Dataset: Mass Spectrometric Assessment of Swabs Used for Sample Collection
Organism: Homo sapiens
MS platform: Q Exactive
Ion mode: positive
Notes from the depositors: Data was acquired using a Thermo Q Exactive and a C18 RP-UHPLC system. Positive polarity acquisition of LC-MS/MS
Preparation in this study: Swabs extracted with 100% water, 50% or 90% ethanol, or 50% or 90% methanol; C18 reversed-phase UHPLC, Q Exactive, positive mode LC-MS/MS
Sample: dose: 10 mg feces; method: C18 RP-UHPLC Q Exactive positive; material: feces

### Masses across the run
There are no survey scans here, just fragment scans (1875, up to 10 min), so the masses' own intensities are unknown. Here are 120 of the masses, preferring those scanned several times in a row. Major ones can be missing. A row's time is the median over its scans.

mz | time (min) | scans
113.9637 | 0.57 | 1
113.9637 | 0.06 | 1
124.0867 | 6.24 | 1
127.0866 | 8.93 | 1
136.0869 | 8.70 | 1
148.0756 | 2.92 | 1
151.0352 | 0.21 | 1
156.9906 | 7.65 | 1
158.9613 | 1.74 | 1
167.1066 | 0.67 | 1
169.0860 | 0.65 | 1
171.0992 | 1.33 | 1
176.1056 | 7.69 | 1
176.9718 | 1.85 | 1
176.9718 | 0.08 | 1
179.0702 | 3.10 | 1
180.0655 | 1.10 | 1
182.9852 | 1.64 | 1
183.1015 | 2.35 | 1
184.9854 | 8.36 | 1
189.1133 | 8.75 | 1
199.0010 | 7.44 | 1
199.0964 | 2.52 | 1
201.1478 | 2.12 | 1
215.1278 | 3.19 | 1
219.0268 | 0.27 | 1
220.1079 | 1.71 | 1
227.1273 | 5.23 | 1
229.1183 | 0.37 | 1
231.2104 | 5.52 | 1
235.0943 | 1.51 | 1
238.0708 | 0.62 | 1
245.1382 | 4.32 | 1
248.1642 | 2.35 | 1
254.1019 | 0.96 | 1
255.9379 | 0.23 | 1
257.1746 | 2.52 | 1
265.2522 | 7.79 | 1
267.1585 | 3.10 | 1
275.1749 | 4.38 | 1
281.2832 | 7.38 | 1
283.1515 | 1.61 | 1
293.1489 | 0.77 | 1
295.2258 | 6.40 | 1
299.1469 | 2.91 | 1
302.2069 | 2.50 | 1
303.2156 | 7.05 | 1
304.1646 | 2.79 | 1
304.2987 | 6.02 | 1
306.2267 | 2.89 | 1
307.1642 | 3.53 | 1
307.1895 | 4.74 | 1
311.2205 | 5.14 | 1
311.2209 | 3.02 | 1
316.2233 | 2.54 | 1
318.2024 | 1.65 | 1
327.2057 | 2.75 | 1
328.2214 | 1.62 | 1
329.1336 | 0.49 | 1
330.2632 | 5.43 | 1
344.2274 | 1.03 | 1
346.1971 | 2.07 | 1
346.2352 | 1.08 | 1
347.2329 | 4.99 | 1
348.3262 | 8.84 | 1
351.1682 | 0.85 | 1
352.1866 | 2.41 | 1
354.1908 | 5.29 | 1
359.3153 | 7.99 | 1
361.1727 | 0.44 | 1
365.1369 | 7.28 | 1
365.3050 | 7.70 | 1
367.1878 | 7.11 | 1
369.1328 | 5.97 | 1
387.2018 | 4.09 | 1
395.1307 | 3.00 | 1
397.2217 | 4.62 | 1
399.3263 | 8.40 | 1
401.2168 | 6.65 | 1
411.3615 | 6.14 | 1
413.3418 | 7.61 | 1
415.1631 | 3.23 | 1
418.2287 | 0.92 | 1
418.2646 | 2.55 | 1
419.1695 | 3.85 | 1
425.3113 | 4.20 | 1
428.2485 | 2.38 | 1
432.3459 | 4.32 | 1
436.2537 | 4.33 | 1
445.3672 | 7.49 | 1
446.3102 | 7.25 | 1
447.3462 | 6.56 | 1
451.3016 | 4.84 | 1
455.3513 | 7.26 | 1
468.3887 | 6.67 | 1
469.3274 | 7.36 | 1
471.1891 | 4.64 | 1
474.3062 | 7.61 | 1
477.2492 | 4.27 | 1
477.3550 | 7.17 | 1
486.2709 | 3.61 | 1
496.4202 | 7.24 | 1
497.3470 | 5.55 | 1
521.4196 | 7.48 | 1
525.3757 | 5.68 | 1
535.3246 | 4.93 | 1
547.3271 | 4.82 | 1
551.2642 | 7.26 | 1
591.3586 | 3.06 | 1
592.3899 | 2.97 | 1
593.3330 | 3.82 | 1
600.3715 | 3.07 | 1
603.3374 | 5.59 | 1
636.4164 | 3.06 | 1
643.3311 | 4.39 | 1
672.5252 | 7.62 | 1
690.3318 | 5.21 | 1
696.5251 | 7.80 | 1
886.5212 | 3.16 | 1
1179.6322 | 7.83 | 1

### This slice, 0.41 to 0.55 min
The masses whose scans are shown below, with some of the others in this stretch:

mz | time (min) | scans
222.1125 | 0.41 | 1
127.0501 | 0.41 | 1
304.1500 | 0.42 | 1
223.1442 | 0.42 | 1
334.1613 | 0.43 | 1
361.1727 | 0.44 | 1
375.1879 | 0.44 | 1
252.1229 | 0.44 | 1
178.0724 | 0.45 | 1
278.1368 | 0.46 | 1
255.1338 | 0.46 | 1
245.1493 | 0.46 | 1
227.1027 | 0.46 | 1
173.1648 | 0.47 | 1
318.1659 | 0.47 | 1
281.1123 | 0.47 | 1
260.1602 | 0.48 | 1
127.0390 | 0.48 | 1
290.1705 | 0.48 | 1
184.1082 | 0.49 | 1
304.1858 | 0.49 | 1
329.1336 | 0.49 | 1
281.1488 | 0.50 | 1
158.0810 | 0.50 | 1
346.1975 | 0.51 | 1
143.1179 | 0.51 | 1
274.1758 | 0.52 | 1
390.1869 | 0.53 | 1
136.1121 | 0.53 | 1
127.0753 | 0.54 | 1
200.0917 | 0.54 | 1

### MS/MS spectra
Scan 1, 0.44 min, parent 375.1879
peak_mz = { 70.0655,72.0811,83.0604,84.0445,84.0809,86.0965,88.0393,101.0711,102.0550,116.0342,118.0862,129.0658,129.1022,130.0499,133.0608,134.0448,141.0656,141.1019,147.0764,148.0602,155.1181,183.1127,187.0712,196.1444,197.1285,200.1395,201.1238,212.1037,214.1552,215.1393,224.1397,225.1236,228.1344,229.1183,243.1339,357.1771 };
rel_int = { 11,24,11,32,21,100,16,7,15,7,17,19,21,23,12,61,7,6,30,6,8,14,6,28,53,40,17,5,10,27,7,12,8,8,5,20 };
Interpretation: Mass differences fit H2O to 357.1771. Peaks explained: 200.1395 C9H18N3O2+, 197.1285 C10H17N2O2+, 134.0448 C4H8NO4+, 86.0965 C5H12N+. [M+H]+ of C15H26N4O7; a weak lead is Leu-Asp-Gln, CC(C)CC(N)C(=O)NC(CC(=O)O)C(=O)NC(CCC(N)=O)C(=O)O or something close to it.

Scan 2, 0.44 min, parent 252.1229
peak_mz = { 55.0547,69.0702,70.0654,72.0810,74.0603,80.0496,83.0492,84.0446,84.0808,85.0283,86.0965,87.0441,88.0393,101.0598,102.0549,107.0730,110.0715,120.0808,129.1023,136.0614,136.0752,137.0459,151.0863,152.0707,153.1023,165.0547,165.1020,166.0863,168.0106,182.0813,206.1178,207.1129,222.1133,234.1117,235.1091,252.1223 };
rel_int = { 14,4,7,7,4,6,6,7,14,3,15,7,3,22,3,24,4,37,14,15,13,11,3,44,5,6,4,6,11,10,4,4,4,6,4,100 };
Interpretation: Fragment formulas: 152.0707 C8H10NO2+, 120.0808 C8H10N+, 101.0598 C5H9O2+, 86.0965 C5H12N+, 84.0808 C5H10N+, 55.0547 C4H7+. C13H18NO4+; most likely C13H17NO4 as [M+H]+. No structure assigned.

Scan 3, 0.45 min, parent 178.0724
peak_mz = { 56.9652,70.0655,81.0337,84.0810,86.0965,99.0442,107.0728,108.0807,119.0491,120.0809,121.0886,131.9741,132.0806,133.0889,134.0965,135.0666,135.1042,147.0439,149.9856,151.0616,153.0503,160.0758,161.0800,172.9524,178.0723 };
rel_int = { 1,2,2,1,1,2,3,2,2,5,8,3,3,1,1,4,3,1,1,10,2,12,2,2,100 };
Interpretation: Mass differences fit HCN to 151.0616, HNCO to 135.0666. Fragments with one fitting formula: 132.0806 C9H10N+, 120.0809 C8H10N+, 108.0807 C7H10N+, 99.0442 C5H7O2+, 70.0655 C4H8N+.

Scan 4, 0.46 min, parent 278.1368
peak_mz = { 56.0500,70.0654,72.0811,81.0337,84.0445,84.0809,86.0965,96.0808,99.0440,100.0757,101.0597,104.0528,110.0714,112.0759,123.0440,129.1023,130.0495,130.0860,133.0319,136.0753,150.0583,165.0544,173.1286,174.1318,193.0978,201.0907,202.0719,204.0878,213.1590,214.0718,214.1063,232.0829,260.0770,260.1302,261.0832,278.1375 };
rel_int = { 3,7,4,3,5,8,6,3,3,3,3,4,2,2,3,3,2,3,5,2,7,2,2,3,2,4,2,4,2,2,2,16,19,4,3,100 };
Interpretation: Fragments with one fitting formula: 86.0965 C5H12N+, 84.0809 C5H10N+, 84.0445 C4H6NO+, 72.0811 C4H10N+, 70.0654 C4H8N+.

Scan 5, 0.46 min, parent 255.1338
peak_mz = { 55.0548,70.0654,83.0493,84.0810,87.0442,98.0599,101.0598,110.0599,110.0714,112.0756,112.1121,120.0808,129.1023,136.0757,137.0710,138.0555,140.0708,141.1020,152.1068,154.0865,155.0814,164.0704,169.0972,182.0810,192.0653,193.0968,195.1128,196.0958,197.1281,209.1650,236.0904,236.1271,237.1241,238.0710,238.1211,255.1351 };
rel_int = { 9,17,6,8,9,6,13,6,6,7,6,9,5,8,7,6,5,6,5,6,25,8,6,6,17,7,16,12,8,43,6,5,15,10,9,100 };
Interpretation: Mass differences fit H2O to 237.1241, C2H4O2 to 195.1128, C3H9NO2 to 164.0704. C12H19N2O4+; most likely C12H18N2O4 as [M+H]+. No structure assigned. This scan alone may not settle the call.

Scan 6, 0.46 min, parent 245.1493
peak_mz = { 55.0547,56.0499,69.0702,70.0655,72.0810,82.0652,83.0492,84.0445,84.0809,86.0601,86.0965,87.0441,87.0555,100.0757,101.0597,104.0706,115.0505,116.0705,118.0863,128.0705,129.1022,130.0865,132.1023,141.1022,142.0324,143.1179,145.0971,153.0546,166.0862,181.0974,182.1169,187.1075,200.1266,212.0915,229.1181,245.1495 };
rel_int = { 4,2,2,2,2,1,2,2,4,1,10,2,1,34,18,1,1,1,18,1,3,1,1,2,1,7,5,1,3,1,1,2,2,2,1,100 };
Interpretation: Assigned product ions: 118.0863 C5H12NO2+, 101.0597 C5H9O2+, 100.0757 C5H10NO+. Composition C11H21N2O4+; not identified further.

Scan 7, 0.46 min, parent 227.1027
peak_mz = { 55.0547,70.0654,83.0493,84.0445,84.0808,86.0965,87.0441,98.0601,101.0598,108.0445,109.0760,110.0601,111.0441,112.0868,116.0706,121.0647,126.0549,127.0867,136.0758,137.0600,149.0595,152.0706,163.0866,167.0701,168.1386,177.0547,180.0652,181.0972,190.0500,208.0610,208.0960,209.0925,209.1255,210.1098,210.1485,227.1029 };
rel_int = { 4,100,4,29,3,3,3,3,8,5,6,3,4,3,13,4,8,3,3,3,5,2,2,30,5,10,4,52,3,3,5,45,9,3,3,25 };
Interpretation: Mass differences fit H2O to 209.0925, CH2O2 to 181.0972. Assigned product ions: 209.0925 C10H13N2O3+, 181.0972 C9H13N2O2+, 167.0701 C9H11O3+, 116.0706 C5H10NO2+, 84.0445 C4H6NO+, 70.0654 C4H8N+. [M+H]+ of C10H14N2O4; probably Cyclo(Pro-Glu), O=C(O)CCC1NC(=O)C2CCCN2C1=O or a near isomer. Likely class: Carboxylic acids and derivatives.

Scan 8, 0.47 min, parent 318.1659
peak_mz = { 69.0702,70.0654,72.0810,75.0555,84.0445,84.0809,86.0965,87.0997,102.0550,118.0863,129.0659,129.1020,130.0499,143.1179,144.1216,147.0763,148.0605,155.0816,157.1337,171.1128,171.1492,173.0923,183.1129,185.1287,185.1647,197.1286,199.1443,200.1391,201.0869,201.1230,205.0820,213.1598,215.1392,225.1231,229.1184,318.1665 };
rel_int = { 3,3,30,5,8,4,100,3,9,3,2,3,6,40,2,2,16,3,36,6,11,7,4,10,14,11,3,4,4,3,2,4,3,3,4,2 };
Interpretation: Peaks explained: 157.1337 C8H17N2O+, 143.1179 C7H15N2O+, 86.0965 C5H12N+. C13H24N3O6+; most likely C13H23N3O6 as [M+H]+. No structure assigned.

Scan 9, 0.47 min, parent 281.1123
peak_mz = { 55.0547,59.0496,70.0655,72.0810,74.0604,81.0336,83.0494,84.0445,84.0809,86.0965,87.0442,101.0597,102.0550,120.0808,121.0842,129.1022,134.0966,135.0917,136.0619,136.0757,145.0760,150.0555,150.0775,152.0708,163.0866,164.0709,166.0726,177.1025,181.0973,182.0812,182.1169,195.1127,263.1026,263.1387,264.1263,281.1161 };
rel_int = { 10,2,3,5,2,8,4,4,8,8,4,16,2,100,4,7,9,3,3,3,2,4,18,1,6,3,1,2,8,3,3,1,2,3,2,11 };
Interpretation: Fragment formulas: 181.0973 C9H13N2O2+, 134.0966 C9H12N+, 120.0808 C8H10N+, 101.0597 C5H9O2+, 84.0809 C5H10N+, 55.0547 C4H7+. [M+H]+ of C13H16N2O5; a weak lead is H-phe-asp-oh, NC(Cc1ccccc1)C(=O)NC(CC(=O)O)C(=O)O or something close to it. Likely class: Carboxylic acids and derivatives.

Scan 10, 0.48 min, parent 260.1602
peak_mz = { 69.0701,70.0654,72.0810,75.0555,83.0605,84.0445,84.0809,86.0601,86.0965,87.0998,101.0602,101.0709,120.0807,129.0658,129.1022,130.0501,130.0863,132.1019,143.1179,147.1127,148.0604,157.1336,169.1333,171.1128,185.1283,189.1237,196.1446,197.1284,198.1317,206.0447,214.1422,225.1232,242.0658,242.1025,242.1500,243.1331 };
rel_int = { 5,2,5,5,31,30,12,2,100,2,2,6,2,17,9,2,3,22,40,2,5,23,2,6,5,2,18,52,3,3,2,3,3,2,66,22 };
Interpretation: Peaks explained: 242.1500 C11H20N3O3+, 197.1284 C10H17N2O2+, 143.1179 C7H15N2O+, 86.0965 C5H12N+. C11H22N3O4+; most likely C11H21N3O4 as [M+H]+. No structure assigned. Likely class: Carboxylic acids and derivatives.
Possible structures for C11H21N3O4 [M+H]+ (probability):
  10% Gln-Ile, CCC(C)C(NC(=O)C(N)CCC(N)=O)C(=O)O
  6% Gln-Leu, CC(C)CC(NC(=O)C(N)CCC(N)=O)C(=O)O
  84% not listed

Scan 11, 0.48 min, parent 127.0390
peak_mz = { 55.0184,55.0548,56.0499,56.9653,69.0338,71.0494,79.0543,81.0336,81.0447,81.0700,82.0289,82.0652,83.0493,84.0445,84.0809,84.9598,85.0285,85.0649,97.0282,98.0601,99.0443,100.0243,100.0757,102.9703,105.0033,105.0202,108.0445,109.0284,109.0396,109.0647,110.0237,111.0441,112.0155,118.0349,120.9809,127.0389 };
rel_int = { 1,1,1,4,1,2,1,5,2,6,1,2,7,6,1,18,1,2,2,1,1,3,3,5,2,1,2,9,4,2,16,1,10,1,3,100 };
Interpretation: Mass differences fit H2O to 109.0284, CO2 to 83.0493, CH2O2 to 81.0336. Fragments: 109.0284 C6H5O2+, 83.0493 C5H7O+, 81.0336 C5H5O+, 71.0494 C4H7O+. Composition C6H7O3+; not identified further.

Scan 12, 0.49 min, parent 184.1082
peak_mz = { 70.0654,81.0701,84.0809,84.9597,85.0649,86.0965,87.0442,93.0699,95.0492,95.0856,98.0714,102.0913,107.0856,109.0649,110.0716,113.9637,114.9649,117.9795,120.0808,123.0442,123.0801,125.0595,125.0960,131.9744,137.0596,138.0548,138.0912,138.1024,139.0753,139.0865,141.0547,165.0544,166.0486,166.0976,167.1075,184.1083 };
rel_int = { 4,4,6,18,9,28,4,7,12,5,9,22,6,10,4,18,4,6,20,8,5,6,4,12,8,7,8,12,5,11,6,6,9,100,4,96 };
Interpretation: Mass differences fit H2O to 166.0976, CH3NO to 139.0865, CH2O2 to 138.1024. Assigned product ions: 166.0976 C8H12N3O+, 139.0865 C7H11N2O+, 138.1024 C7H12N3+, 102.0913 C5H12NO+, 95.0492 C6H7O+, 86.0965 C5H12N+. C8H14N3O2+; most likely C8H13N3O2 as [M+H]+. No structure assigned.
Possible structures for C8H13N3O2 [M+H]+ (probability):
  19% 4-[(1-methylimidazol-2-yl)amino]butanoic acid, Cn1ccnc1NCCCC(=O)O
  81% not listed

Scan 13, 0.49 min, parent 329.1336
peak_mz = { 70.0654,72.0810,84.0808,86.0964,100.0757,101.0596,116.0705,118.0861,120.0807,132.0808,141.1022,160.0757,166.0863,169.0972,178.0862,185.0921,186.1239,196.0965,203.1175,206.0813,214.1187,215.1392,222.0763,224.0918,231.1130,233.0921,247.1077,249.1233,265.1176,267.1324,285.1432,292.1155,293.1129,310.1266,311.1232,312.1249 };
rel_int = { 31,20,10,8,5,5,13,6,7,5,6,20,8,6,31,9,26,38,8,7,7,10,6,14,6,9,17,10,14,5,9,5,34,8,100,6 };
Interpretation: Assigned ions: 311.1232 C14H19N2O6+, 293.1129 C14H17N2O5+, 196.0965 C10H14NO3+. C14H21N2O7+; most likely C14H20N2O7 as [M+H]+. No structure assigned.

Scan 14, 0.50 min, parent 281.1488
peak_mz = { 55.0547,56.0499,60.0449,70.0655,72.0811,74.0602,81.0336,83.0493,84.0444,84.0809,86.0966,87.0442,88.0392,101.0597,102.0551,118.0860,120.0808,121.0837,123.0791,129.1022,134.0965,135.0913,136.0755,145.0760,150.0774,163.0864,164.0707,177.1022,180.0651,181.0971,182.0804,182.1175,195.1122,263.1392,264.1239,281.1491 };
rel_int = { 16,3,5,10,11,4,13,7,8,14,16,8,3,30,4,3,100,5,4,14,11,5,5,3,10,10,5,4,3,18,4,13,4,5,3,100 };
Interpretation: Best ion formula, uncertain: C14H21N2O4+. Likely class: Carboxylic acids and derivatives. This scan alone may not settle the call.

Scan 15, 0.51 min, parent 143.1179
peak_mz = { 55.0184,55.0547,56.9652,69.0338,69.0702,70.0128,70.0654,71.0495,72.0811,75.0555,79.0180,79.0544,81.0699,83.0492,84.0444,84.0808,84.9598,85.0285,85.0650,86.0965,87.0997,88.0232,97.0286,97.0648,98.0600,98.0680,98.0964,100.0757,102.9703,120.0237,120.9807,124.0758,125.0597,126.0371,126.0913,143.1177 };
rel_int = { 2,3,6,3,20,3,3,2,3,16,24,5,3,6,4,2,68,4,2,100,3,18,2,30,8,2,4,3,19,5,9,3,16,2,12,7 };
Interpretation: Mass differences fit NH3 to 126.0913, C5H8 to 75.0555. Assigned ions: 97.0648 C6H9O+, 86.0965 C5H12N+. Best ion formula, uncertain: C7H15N2O+.

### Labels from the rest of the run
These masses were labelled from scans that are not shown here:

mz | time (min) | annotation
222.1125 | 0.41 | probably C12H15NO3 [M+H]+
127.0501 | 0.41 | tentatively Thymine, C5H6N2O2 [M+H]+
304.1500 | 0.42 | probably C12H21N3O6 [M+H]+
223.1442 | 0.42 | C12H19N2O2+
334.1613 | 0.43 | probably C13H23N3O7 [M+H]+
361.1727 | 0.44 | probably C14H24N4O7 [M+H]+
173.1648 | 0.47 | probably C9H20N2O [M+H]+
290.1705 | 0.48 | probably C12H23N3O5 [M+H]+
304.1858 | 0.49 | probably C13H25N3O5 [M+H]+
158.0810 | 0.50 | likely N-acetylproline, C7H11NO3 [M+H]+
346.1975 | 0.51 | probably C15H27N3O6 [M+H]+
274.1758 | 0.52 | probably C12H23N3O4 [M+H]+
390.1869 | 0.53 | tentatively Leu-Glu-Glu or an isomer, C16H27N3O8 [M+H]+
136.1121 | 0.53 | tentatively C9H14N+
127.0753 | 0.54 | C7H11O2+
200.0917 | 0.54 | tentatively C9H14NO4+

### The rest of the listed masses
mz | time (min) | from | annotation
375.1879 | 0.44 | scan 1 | tentatively Leu-Asp-Gln or an isomer, C15H26N4O7 [M+H]+
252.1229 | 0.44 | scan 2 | probably C13H17NO4 [M+H]+
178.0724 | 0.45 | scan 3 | unknown
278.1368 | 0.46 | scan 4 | unknown
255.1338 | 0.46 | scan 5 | probably C12H18N2O4 [M+H]+
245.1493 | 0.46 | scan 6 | C11H21N2O4+
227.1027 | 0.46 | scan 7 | likely Cyclo(Pro-Glu) or an isomer, C10H14N2O4 [M+H]+
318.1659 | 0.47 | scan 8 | probably C13H23N3O6 [M+H]+
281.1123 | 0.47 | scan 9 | tentatively H-phe-asp-oh or an isomer, C13H16N2O5 [M+H]+
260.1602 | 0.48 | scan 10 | probably C11H21N3O4 [M+H]+
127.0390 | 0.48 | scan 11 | probably C6H7O3+
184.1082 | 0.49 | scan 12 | probably C8H13N3O2 [M+H]+
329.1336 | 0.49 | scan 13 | probably C14H20N2O7 [M+H]+
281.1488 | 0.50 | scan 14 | tentatively C14H21N2O4+
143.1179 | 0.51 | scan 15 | tentatively C7H15N2O+